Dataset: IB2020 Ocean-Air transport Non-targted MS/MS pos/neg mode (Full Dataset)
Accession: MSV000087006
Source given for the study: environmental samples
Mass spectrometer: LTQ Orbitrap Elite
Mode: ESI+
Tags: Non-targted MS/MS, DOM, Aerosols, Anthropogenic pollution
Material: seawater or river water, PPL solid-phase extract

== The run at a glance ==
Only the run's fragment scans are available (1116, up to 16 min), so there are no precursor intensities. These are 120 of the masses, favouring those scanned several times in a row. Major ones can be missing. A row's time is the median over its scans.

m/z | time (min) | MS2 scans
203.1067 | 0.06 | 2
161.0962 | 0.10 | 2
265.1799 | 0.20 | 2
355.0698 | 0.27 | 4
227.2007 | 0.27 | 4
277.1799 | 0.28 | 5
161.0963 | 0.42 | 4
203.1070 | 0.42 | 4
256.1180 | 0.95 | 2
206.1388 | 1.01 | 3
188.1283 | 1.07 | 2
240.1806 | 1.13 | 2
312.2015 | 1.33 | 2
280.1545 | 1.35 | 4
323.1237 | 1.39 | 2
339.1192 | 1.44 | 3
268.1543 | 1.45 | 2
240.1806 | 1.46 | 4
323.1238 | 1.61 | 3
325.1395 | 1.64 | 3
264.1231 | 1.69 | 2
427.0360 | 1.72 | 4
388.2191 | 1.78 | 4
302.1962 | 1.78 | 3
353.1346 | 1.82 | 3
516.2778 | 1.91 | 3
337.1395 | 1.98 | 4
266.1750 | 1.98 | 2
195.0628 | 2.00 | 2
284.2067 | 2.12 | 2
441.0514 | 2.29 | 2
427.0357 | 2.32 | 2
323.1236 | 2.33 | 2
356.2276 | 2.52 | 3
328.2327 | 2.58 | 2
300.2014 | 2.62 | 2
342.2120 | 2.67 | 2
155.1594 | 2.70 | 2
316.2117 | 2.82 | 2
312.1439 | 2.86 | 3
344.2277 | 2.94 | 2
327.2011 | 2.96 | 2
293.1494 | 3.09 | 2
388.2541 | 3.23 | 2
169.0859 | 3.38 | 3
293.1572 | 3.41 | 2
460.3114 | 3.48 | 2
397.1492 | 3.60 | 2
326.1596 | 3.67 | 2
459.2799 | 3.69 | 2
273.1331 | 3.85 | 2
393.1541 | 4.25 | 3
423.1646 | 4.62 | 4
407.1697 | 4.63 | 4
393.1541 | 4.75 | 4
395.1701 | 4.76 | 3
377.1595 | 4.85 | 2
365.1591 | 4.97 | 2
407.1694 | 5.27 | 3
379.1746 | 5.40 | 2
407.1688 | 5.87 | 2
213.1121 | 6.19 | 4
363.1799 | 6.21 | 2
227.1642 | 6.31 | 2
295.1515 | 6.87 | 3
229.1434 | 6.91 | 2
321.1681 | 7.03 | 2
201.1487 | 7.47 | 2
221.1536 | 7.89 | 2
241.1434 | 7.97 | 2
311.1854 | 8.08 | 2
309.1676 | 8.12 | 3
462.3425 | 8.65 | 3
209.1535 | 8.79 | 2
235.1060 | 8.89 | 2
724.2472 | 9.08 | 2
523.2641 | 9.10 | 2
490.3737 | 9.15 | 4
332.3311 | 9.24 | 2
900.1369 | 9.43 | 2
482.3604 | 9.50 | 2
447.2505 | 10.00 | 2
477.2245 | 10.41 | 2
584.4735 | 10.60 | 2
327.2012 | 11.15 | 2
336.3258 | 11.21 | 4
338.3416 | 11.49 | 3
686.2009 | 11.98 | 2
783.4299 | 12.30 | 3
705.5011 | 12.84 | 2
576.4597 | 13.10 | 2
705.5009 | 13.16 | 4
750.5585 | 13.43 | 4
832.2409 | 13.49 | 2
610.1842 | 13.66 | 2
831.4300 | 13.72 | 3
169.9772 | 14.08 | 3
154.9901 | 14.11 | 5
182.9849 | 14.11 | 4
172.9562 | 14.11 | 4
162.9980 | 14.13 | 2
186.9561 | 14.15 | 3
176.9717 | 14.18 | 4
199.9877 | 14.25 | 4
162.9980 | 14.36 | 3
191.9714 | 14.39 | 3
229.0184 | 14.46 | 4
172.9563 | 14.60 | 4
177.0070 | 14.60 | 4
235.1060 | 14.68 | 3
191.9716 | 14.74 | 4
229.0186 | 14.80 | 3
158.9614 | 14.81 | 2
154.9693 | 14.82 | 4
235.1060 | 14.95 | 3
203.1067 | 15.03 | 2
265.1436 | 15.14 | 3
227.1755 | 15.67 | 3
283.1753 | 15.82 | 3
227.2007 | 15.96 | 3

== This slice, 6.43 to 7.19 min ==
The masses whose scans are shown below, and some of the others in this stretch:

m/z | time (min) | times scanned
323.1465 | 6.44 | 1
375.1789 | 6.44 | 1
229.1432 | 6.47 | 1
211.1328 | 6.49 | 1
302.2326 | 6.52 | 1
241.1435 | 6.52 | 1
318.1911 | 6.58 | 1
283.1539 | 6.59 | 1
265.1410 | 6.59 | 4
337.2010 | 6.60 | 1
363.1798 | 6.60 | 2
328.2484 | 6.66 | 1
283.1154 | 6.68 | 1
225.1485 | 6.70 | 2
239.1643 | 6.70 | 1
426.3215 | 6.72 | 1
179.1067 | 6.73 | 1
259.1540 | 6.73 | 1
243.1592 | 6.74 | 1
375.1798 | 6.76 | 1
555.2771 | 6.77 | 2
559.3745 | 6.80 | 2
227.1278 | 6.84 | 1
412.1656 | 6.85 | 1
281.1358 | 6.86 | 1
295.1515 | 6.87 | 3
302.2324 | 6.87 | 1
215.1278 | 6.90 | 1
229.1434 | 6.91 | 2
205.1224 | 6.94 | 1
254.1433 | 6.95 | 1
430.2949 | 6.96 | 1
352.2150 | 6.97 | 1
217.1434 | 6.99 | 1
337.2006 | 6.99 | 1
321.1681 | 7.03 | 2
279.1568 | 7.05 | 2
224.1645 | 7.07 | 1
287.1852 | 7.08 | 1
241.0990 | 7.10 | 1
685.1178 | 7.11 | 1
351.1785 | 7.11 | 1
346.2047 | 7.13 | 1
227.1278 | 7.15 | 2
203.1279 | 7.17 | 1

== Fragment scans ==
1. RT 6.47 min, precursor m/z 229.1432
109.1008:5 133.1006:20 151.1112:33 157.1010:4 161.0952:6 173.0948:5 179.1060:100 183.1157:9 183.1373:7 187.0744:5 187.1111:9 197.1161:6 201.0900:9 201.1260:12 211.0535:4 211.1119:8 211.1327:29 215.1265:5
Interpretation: Ion C12H21O4+, likely [M+H]+ of C12H20O4; structure open.
Annotated peaks: 215.1265 C11H19O4+ (loss of CH2) | 211.1327 C12H19O3+ (loss of H2O) | 197.1161 C11H17O3+ (loss of CH4O) | 183.1373 C11H19O2+ (loss of CH2O2) | 179.1060 C11H15O2+ | 161.0952 C11H13O+ | 157.1010 C12H13+ | 151.1112 C10H15O+ (loss of C2H6O3) | 133.1006 C10H13+ | 109.1008 C8H13+ (loss of C4H8O4)

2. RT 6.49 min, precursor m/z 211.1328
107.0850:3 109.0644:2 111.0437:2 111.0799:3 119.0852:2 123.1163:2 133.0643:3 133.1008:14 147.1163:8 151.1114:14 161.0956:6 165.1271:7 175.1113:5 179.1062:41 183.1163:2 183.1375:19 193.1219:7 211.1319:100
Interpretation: Elutes with scan 1, and together they fit one molecule, C12H20O4, as [M+H]+ there and [M+H-H2O]+ here. The ion is then C12H19O3+.
Annotated peaks: 211.1319 precursor | 193.1219 C12H17O2+ (loss of H2O) | 179.1062 C11H15O2+ (loss of CH4O) | 175.1113 C12H15O+ (loss of 2 H2O) | 165.1271 C11H17O+ (loss of CH2O2) | 161.0956 C11H13O+ | 151.1114 C10H15O+ (loss of C2H4O2) | 147.1163 C11H15+ (loss of CH2O2 + H2O) | 133.1008 C10H13+ (loss of C2H6O3) | 123.1163 C9H15+ (loss of C3H4O3) | 119.0852 C9H11+ (loss of C3H8O3) | 111.0799 C7H11O+ (loss of C5H8O2) | 109.0644 C7H9O+ (loss of C5H10O2) | 107.0850 C8H11+ (loss of C4H8O3)

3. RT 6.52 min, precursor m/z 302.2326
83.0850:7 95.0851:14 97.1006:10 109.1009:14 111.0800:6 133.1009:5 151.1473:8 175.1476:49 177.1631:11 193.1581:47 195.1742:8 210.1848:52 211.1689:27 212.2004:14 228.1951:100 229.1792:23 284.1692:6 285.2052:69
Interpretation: The ion is C16H32NO4+.
Annotated peaks: 285.2052 C16H29O4+ (loss of NH3) | 229.1792 C13H25O3+ (loss of C3H7NO) | 228.1951 C13H26NO2+ (loss of C3H6O2) | 212.2004 C13H26NO+ (loss of C3H6O3) | 211.1689 C13H23O2+ (loss of C3H9NO2) | 210.1848 C13H24NO+ (loss of C3H8O3) | 195.1742 C13H23O+ (loss of C3H9NO3) | 193.1581 C13H21O+ | 177.1631 C13H21+ | 175.1476 C13H19+ | 151.1473 C11H19+ (loss of C5H13NO4) | 133.1009 C10H13+ | 111.0800 C7H11O+ (loss of C9H21NO3) | 109.1009 C8H13+ (loss of C8H19NO4) | 97.1006 C7H13+ | 95.0851 C7H11+ | 83.0850 C6H11+

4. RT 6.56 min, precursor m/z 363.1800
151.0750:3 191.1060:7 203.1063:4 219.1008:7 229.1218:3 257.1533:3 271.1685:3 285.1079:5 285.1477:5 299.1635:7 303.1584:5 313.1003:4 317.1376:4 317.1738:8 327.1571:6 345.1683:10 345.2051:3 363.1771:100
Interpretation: Ion C20H27O6+, likely [M+H]+ of C20H26O6; structure open.
Annotated peaks: 363.1771 precursor | 345.1683 C20H25O5+ (loss of H2O) | 327.1571 C20H23O4+ (loss of 2 H2O) | 317.1738 C19H25O4+ (loss of CH2O2) | 317.1376 C18H21O5+ (loss of C2H6O) | 303.1584 C18H23O4+ (loss of C2H4O2) | 299.1635 C19H23O3+ (loss of CH2O2 + H2O) | 285.1477 C18H21O3+ (loss of C2H6O3) | 271.1685 C18H23O2+ (loss of C2H4O4) | 257.1533 C17H21O2+ (loss of C3H6O4) | 229.1218 C15H17O2+ (loss of C5H10O4) | 219.1008 C13H15O3+ (loss of C7H12O3) | 203.1063 C13H15O2+ (loss of C7H12O4) | 191.1060 C12H15O2+ (loss of C8H12O4) | 151.0750 C9H11O2+

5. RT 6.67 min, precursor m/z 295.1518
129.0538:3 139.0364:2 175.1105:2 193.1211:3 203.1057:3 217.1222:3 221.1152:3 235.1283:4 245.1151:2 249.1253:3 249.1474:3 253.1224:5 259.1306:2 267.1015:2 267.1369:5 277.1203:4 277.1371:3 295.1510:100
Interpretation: Ion formula probably C14H24NaO5+. This scan alone may not settle the call.

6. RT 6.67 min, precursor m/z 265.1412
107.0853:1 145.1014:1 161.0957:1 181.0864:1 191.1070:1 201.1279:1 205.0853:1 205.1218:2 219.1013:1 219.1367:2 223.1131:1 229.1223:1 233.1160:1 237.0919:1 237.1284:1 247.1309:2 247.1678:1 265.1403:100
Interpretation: Ion formula probably C13H22NaO4+. The call may need more than this one scan.

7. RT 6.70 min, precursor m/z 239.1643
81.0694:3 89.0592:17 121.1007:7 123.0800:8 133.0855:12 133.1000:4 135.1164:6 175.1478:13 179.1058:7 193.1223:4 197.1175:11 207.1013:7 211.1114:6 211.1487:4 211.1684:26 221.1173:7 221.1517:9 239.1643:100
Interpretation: Ion C14H23O3+, likely [M+H]+ of C14H22O3; structure open.
Annotated peaks: 239.1643 precursor | 221.1517 C14H21O2+ (loss of H2O) | 211.1684 C13H23O2+ (loss of CO) | 193.1223 C12H17O2+ (loss of C2H6O) | 179.1058 C11H15O2+ (loss of C3H8O) | 175.1478 C13H19+ (loss of CH2O2 + H2O) | 135.1164 C10H15+ (loss of C4H8O3) | 133.1000 C10H13+ (loss of C4H10O3) | 123.0800 C8H11O+ (loss of C6H12O2) | 121.1007 C9H13+ (loss of C5H10O3) | 81.0694 C6H9+ (loss of C8H14O3)

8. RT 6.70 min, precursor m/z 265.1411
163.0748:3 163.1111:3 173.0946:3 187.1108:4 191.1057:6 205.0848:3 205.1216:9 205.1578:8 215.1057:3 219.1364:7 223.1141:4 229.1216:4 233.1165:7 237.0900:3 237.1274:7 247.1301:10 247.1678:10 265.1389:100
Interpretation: Ion formula probably C13H22NaO4+. The call may need more than this one scan.

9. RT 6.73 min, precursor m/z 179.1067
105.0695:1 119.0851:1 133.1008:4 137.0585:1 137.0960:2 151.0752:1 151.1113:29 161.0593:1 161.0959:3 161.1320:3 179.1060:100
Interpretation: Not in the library, but it fragments like Safranal (CC1=C(C=O)C(C)(C)CC=C1) offset by +27.9949 = +CO. Likely C11H14O2, observed as [M+H]+. The scaffold is a hypothesis.
Annotated peaks: 179.1060 precursor | 161.0959 C11H13O+ (loss of H2O) | 151.1113 C10H15O+ (loss of CO) | 151.0752 C9H11O2+ (loss of C2H4) | 137.0960 C9H13O+ (loss of C2H2O) | 137.0585 C8H9O2+ (loss of C3H6) | 133.1008 C10H13+ (loss of CH2O2) | 105.0695 C8H9+ (loss of C3H6O2)

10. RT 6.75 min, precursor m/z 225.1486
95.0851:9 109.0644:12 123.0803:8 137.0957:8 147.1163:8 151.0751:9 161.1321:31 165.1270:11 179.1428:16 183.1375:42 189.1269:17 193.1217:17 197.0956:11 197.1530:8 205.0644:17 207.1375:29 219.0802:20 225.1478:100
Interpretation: The ion is C13H21O3+.
Annotated peaks: 225.1478 precursor | 207.1375 C13H19O2+ (loss of H2O) | 197.1530 C12H21O2+ (loss of CO) | 193.1217 C12H17O2+ (loss of CH4O) | 189.1269 C13H17O+ (loss of 2 H2O) | 183.1375 C11H19O2+ (loss of C2H2O) | 179.1428 C12H19O+ (loss of CH2O2) | 165.1270 C11H17O+ (loss of C2H4O2) | 161.1321 C12H17+ (loss of CH2O2 + H2O) | 151.0751 C9H11O2+ (loss of C4H10O) | 147.1163 C11H15+ (loss of C2H6O3) | 137.0957 C9H13O+ (loss of C4H8O2) | 123.0803 C8H11O+ (loss of C5H10O2) | 109.0644 C7H9O+ (loss of C6H12O2) | 95.0851 C7H11+ (loss of C6H10O3)

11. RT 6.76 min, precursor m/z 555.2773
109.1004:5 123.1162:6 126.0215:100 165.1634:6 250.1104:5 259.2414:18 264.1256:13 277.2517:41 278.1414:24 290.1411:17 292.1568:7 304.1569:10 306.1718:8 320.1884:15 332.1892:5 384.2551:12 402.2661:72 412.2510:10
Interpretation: Ion C24H47N2O8S2+, likely [M+H]+ of C24H46N2O8S2; structure open.
Annotated peaks: 412.2510 C22H38NO4S+ | 402.2661 C21H40NO4S+ (loss of C3H7NO4S) | 384.2551 C21H38NO3S+ (loss of C3H9NO5S) | 320.1884 C15H30NO4S+ | 306.1718 C14H28NO4S+ | 304.1569 C14H26NO4S+ | 292.1568 C13H26NO4S+ | 290.1411 C13H24NO4S+ | 278.1414 C12H24NO4S+ | 277.2517 C19H33O+ | 264.1256 C11H22NO4S+ | 259.2414 C19H31+ | 250.1104 C10H20NO4S+ | 165.1634 C12H21+ | 126.0215 C2H8NO3S+ | 123.1162 C9H15+ | 109.1004 C8H13+

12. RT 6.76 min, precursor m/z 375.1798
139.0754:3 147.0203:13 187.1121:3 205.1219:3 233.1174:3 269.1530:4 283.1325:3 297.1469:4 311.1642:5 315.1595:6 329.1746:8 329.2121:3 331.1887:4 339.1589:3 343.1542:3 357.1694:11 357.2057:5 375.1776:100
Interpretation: Ion C21H27O6+, likely [M+H]+ of C21H26O6; structure open.

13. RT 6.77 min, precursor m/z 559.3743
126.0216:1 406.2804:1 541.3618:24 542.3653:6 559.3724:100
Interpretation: Ion formula probably C32H51N2O6+.
Annotated peaks: 559.3724 precursor | 541.3618 C32H49N2O5+ (loss of H2O)
Possible structures for C32H50N2O6 [M+H]+ (probability): CC1CC(C)CC(C)C(O)C(C#N)=CC=CCC(C2CCCC2C(=O)N2CCOCC2)OC(=O)CC(O)C(C)C1, p=0.12 | CC1(C)CC(C(CC(=O)O)NC(=O)CON=C2C=C3CCC4C(CCC5(C)C4CCC5(C)O)C3(C)CC2)CCO1, p=0.04 | none of these, p=0.84

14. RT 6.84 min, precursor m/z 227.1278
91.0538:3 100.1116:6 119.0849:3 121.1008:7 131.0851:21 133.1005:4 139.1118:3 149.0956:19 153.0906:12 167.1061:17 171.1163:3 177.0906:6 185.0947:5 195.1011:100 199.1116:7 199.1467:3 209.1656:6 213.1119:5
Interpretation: Ion C12H19O4+, likely [M+H]+ of C12H18O4; structure open.
Annotated peaks: 213.1119 C11H17O4+ (loss of CH2) | 195.1011 C11H15O3+ (loss of CH4O) | 177.0906 C11H13O2+ | 167.1061 C10H15O2+ (loss of C2H4O2) | 153.0906 C9H13O2+ (loss of C3H6O2) | 149.0956 C10H13O+ (loss of C2H6O3) | 131.0851 C10H11+ | 121.1008 C9H13+ (loss of C3H6O4)

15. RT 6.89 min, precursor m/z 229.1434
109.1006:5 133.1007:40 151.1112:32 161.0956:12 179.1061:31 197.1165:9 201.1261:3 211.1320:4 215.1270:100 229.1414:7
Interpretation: Ion C12H21O4+, likely [M+H]+ of C12H20O4; structure open.
Annotated peaks: 229.1414 precursor | 215.1270 C11H19O4+ (loss of CH2) | 211.1320 C12H19O3+ (loss of H2O) | 197.1165 C11H17O3+ (loss of CH4O) | 179.1061 C11H15O2+ | 161.0956 C11H13O+ | 151.1112 C10H15O+ (loss of C2H6O3) | 133.1007 C10H13+ | 109.1006 C8H13+ (loss of C4H8O4)

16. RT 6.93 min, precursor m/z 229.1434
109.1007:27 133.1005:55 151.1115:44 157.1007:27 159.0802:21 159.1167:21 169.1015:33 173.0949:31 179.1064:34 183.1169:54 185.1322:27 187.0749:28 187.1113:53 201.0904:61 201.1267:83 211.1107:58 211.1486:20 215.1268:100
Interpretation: Ion formula probably C12H21O4+.

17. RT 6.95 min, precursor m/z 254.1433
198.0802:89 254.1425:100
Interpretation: Irgarol, CSc1nc(NC2CC2)nc(NC(C)(C)C)n1; C11H19N5S, [M+H]+. No standard was run. Class: Triazines.
Annotated peaks: 254.1425 precursor | 198.0802 C7H12N5S+ (piece *Nc1nc(NC2CC2)nc(SC)n1)
Possible structures for C11H19N5S [M+H]+ (probability): Irgarol, CSc1nc(NC2CC2)nc(NC(C)(C)C)n1, p=0.94 | none of these, p=0.06

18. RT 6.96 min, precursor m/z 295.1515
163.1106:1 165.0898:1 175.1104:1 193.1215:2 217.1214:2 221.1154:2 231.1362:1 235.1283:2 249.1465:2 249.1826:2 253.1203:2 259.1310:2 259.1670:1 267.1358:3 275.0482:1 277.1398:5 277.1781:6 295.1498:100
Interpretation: Ion formula probably C14H24NaO5+. This scan alone may not settle the call.

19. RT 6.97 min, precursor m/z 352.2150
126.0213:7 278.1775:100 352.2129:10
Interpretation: Ion C16H34NO5S+, likely [M+H]+ of C16H33NO5S; structure open.
Annotated peaks: 352.2129 precursor | 278.1775 C13H28NO3S+ (loss of C3H6O2) | 126.0213 C2H8NO3S+

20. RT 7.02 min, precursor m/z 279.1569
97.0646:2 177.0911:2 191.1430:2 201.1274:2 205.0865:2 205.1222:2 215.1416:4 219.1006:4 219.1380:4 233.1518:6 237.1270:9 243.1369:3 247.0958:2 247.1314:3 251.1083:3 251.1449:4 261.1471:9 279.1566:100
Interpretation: Ion formula probably C14H24NaO4+. Another ion of the same compound would help confirm this.

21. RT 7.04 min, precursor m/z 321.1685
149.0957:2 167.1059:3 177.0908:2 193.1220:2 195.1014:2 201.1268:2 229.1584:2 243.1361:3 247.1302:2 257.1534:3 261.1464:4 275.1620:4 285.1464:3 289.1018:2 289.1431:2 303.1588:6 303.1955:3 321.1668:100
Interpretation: Losses from the precursor: 2 H2O to 285.1464, CH2O2 to 275.1620, C2H4O2 to 261.1464. By mass alone: 149.0957 C10H13O+.

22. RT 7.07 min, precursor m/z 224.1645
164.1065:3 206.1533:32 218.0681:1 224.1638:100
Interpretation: The ion is C13H22NO2+.
Annotated peaks: 224.1638 precursor | 206.1533 C13H20NO+ (loss of H2O) | 164.1065 C10H14NO+ (loss of C3H8O)

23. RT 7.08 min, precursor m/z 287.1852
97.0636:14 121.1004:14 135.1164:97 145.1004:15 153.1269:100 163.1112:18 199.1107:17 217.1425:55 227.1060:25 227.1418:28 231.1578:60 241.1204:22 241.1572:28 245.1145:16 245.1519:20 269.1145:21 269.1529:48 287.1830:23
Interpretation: The ion is C15H27O5+. This scan alone may not settle the call.
Annotated peaks: 287.1830 precursor | 231.1578 C12H23O4+ (loss of C3H4O) | 217.1425 C11H21O4+ (loss of C4H6O) | 199.1107 C14H15O+ | 153.1269 C10H17O+ (loss of C5H10O4) | 145.1004 C11H13+ | 135.1164 C10H15+ (loss of C5H12O5) | 121.1004 C9H13+ (loss of C6H14O5) | 97.0636 C6H9O+ (loss of C9H18O4)

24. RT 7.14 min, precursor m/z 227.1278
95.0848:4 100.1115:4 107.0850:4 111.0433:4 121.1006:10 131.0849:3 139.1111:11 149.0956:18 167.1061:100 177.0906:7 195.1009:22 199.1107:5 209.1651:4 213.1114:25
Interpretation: Ion C12H19O4+, likely [M+H]+ of C12H18O4; structure open.
Annotated peaks: 213.1114 C11H17O4+ (loss of CH2) | 195.1009 C11H15O3+ (loss of CH4O) | 177.0906 C11H13O2+ | 167.1061 C10H15O2+ (loss of C2H4O2) | 149.0956 C10H13O+ (loss of C2H6O3) | 139.1111 C9H15O+ (loss of C3H4O3) | 121.1006 C9H13+ (loss of C3H6O4)

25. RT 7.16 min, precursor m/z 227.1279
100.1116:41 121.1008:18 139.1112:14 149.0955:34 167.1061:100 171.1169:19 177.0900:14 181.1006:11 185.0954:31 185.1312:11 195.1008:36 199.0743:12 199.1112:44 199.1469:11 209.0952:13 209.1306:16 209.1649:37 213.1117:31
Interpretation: Ion C12H19O4+, likely [M+H]+ of C12H18O4; structure open. This scan alone may not settle the call.
Annotated peaks: 213.1117 C11H17O4+ (loss of CH2) | 195.1008 C11H15O3+ (loss of CH4O) | 177.0900 C11H13O2+ | 167.1061 C10H15O2+ (loss of C2H4O2) | 149.0955 C10H13O+ (loss of C2H6O3) | 139.1112 C9H15O+ (loss of C3H4O3) | 121.1008 C9H13+ (loss of C3H6O4)

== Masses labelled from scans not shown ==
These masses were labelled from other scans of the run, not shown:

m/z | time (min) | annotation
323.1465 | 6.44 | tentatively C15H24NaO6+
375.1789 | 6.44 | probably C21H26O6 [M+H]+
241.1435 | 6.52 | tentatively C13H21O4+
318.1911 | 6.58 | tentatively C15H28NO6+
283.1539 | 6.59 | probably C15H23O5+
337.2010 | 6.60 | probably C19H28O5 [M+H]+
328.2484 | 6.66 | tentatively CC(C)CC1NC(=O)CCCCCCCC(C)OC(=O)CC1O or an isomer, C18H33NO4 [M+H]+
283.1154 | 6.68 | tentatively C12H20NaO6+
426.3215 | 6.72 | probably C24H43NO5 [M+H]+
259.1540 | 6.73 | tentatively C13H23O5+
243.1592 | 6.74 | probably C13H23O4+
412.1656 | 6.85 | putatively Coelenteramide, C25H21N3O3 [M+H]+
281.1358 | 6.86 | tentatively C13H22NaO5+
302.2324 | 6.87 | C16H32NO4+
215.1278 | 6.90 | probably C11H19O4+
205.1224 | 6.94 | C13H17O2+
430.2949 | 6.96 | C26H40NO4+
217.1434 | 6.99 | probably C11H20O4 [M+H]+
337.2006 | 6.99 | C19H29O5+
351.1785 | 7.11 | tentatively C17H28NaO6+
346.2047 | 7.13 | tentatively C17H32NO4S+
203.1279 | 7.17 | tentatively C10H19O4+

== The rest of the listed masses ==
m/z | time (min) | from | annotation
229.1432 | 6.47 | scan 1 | probably C12H20O4 [M+H]+
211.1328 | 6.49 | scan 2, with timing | probably [M+H-H2O]+ of the molecule that gives 229.1432 (C12H20O4)
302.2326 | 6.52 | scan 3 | C16H32NO4+
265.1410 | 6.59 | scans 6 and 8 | tentatively C13H22NaO4+
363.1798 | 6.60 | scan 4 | probably C20H26O6 [M+H]+
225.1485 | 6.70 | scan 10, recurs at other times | C13H21O3+ (perhaps background, or a peak's tail)
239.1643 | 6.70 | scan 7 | probably C14H22O3 [M+H]+
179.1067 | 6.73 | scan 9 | probably C11H14O2 [M+H]+
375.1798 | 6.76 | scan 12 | probably C21H26O6 [M+H]+
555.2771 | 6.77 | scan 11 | probably C24H46N2O8S2 [M+H]+
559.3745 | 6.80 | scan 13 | tentatively C32H51N2O6+
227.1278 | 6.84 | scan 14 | probably C12H18O4 [M+H]+
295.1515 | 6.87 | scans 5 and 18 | tentatively C14H24NaO5+
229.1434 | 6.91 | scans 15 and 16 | probably C12H20O4 [M+H]+
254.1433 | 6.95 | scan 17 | Irgarol, C11H19N5S [M+H]+
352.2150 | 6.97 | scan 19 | probably C16H33NO5S [M+H]+
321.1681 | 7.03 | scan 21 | no label
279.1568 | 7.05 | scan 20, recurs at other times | tentatively C14H24NaO4+ (perhaps background, or a peak's tail)
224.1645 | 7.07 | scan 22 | C13H22NO2+
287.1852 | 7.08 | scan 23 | probably C15H27O5+
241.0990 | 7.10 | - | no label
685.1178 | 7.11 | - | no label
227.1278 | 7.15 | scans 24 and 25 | probably C12H18O4 [M+H]+

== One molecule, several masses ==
- At 6.47 min, 2 masses probably come from one molecule, C12H20O4: 229.1432 [M+H]+ and 211.1328 [M+H-H2O]+.